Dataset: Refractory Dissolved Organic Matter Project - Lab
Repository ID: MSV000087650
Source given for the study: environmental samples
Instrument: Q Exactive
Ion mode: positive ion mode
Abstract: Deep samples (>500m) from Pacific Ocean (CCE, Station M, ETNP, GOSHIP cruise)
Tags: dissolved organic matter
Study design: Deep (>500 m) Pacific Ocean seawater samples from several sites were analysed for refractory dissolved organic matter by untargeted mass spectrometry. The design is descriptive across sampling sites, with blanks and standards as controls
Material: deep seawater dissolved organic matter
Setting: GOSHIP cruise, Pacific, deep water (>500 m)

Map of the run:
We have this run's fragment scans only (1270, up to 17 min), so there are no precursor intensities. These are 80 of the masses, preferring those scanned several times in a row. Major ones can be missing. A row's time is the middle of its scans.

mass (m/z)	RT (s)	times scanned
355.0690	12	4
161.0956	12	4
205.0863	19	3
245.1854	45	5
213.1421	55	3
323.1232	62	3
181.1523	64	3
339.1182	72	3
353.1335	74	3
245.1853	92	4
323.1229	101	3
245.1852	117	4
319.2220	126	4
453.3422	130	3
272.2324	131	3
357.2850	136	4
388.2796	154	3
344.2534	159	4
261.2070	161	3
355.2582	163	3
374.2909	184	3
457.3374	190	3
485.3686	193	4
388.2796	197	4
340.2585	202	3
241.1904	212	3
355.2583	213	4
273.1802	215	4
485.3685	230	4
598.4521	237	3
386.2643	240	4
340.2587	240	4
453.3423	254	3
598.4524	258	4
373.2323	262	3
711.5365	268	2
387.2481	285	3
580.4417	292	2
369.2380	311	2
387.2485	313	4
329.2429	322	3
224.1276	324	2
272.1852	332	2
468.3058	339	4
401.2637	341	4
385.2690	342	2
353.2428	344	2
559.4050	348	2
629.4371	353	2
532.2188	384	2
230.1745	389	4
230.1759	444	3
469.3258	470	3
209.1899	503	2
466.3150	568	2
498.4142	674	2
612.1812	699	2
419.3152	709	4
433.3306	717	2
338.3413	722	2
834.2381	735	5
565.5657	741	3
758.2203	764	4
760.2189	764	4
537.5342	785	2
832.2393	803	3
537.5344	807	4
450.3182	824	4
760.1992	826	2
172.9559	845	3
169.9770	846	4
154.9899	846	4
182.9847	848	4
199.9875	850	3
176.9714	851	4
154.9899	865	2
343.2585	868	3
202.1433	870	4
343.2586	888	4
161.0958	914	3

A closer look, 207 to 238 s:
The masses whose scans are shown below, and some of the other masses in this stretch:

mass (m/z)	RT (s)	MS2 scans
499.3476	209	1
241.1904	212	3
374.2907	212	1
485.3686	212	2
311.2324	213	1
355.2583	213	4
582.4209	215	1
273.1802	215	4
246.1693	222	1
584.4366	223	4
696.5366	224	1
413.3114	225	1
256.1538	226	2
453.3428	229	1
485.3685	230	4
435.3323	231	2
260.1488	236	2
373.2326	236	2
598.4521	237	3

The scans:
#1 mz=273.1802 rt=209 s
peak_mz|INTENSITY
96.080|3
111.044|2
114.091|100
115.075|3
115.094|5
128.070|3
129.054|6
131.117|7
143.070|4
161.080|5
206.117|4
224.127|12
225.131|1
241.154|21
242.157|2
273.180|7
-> The ion is C13H25N2O4+.

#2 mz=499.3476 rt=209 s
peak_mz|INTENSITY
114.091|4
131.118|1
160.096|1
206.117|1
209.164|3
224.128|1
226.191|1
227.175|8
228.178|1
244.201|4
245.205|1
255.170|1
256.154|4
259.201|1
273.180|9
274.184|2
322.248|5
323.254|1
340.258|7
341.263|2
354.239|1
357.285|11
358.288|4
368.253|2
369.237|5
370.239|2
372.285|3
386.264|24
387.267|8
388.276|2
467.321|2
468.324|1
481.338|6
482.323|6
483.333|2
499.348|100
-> Fragments: 481.338 C25H45N4O5+, 386.264 C19H36N3O5+, 357.285 C18H37N4O3+, 340.258 C18H34N3O3+, 273.180 C13H25N2O4+, 227.175 C12H23N2O2+. C25H47N4O6+; most likely C25H46N4O6 as [M+H]+. No structure assigned. Likely class: Carboxylic acids and derivatives.

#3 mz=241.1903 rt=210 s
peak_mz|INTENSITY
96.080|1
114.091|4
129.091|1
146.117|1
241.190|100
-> Fragment formulas: 146.117 C7H16NO2+, 114.091 C6H12NO+. The ion is C13H25N2O2+.

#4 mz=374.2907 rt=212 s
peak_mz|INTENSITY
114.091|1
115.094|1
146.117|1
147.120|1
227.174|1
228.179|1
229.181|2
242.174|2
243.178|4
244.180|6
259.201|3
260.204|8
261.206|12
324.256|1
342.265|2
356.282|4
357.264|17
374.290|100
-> Losses from the precursor: NH3 to 357.264, CH4O to 342.265. Low-mass fragments fit 146.117 C7H16NO2+, 114.091 C6H12NO+. Formula: undetermined. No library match.

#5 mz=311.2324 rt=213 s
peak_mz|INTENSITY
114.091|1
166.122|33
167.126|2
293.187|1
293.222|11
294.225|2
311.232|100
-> Fragments: 293.222 C17H29N2O2+, 166.122 C10H16NO+. The ion is C17H31N2O3+.

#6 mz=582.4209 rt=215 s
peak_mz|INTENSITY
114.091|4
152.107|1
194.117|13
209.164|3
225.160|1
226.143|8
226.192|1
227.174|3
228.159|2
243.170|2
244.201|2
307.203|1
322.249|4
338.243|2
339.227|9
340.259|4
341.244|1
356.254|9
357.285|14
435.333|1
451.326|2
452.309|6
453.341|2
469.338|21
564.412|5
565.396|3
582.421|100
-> Assigned ions: 469.338 C24H45N4O5+, 357.285 C18H37N4O3+, 194.117 C11H16NO2+. C30H56N5O6+; most likely C30H55N5O6 as [M+H]+. No structure assigned.

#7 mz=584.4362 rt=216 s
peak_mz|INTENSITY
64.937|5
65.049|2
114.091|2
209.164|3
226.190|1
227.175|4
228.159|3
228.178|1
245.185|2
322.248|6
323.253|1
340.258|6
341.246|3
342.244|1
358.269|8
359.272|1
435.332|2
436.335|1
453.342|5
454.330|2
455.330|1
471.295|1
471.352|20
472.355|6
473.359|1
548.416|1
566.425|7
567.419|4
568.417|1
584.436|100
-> Losses from the precursor: H2O to 566.425. Fragment formulas: 566.425 C30H56N5O5+, 471.352 C24H47N4O5+, 358.269 C18H36N3O4+. Likely NCCCCCC(=O)NCCCCCC(=O)NCCCCCC(=O)NCCCCCC(=O)NCCCCCC(=O)O (C30H57N5O6, [M+H]+).
Possible structures for C30H57N5O6 [M+H]+ (probability):
- 0.74 NCCCCCC(=O)NCCCCCC(=O)NCCCCCC(=O)NCCCCCC(=O)NCCCCCC(=O)O
- 0.26 none of these

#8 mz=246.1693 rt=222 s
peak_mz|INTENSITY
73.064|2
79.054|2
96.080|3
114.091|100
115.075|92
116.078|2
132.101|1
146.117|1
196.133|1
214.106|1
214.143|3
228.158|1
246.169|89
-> Assigned ions: 115.075 C6H11O2+, 114.091 C6H12NO+. The ion is C12H24NO4+.

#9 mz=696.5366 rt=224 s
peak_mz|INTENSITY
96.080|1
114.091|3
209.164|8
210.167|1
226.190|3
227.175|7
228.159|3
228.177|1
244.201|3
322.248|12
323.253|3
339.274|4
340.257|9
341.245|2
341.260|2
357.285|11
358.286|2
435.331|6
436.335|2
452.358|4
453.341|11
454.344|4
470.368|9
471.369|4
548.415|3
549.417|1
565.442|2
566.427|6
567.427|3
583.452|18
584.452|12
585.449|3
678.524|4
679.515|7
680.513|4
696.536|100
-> Assigned product ions: 584.452 C34H58N5O3+, 583.452 C30H59N6O5+, 322.248 C18H32N3O2+. The ion is C36H70N7O6+.

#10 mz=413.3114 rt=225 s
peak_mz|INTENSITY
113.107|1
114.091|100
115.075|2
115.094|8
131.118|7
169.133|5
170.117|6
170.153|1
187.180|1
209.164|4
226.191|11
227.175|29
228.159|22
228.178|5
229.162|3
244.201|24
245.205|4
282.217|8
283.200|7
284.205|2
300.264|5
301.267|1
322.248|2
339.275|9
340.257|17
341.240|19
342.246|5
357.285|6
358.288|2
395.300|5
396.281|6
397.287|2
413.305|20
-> Fragment formulas: 244.201 C12H26N3O2+, 228.159 C12H22NO3+, 227.175 C12H23N2O2+, 114.091 C6H12NO+. Tentative composition C21H41N4O4+.

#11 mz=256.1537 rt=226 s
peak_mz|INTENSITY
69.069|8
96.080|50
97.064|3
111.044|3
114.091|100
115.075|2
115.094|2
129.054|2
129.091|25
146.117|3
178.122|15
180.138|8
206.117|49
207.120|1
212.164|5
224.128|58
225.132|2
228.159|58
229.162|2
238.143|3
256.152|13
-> Assigned ions: 228.159 C12H22NO3+, 224.128 C12H18NO3+, 206.117 C12H16NO2+, 129.091 C7H13O2+, 114.091 C6H12NO+, 96.080 C6H10N+. The ion is C13H22NO4+. Likely class: Fatty Acyls.

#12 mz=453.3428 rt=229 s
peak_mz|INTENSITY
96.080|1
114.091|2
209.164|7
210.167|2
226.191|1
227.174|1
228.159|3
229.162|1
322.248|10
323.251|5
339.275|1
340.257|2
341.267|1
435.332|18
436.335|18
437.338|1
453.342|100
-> Peaks explained: 435.332 C24H43N4O3+, 322.248 C18H32N3O2+, 228.159 C12H22NO3+, 209.164 C12H21N2O+. The ion is C24H45N4O4+.

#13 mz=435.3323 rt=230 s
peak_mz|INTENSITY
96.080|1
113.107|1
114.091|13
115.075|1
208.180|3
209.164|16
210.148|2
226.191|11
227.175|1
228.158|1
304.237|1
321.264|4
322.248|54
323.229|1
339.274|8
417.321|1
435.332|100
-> Assigned ions: 322.248 C18H32N3O2+, 226.191 C12H24N3O+, 209.164 C12H21N2O+, 114.091 C6H12NO+. Tentative composition C24H43N4O3+.

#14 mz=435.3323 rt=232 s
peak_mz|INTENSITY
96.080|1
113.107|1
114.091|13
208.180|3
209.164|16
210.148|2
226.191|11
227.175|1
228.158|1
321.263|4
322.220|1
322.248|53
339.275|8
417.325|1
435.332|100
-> Peaks explained: 322.248 C18H32N3O2+, 209.164 C12H21N2O+, 114.091 C6H12NO+. Tentative composition C24H43N4O3+.

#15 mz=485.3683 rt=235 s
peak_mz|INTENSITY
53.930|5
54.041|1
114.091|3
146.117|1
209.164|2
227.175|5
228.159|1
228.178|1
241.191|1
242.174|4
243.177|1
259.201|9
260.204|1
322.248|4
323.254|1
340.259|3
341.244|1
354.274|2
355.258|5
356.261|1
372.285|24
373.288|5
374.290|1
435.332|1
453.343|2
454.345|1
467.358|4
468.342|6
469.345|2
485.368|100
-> C25H49N4O5+; most likely C25H48N4O5 as [M+H]+. No structure assigned.
Possible structures for C25H48N4O5 [M+H]+ (probability):
- 0.21 COC(=O)CCCCCNC(=O)CCCCCNC(=O)CCCCCNC(=O)CCCCCN (in silico)
- 0.79 none of these

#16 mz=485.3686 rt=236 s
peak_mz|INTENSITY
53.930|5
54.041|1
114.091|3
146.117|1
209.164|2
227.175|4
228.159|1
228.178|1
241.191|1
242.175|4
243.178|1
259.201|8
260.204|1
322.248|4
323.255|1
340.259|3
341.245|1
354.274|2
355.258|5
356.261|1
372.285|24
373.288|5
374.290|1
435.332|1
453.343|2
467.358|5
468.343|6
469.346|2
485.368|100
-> Fragment formulas: 468.343 C25H46N3O5+, 467.358 C25H47N4O4+, 372.285 C19H38N3O4+, 355.258 C19H35N2O4+, 259.201 C13H27N2O3+, 227.175 C12H23N2O2+. C25H49N4O5+; most likely C25H48N4O5 as [M+H]+. No structure assigned.
Possible structures for C25H48N4O5 [M+H]+ (probability):
- 0.21 COC(=O)CCCCCNC(=O)CCCCCNC(=O)CCCCCNC(=O)CCCCCN (in silico)
- 0.79 none of these

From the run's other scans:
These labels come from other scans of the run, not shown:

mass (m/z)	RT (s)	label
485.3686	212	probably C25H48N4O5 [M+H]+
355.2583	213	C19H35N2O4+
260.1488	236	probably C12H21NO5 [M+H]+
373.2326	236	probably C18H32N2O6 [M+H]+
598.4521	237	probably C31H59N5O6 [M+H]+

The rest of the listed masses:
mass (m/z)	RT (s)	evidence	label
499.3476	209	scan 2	probably C25H46N4O6 [M+H]+
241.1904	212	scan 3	C13H25N2O2+
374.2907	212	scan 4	unknown
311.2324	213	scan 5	C17H31N2O3+
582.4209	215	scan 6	probably C30H55N5O6 [M+H]+
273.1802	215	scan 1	C13H25N2O4+
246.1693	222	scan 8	C12H24NO4+
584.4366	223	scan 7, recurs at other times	likely NCCCCCC(=O)NCCCCCC(=O)NCCCCCC(=O)NCCCCCC(=O)NCCCCCC(=O)O, C30H57N5O6 [M+H]+, usually a lab contaminant (perhaps background, or a peak's tail)
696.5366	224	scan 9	C36H70N7O6+
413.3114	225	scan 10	tentatively C21H41N4O4+
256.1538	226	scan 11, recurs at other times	C13H22NO4+ (perhaps background, or a peak's tail)
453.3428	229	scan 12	C24H45N4O4+
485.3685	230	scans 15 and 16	probably C25H48N4O5 [M+H]+
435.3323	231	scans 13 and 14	tentatively C24H43N4O3+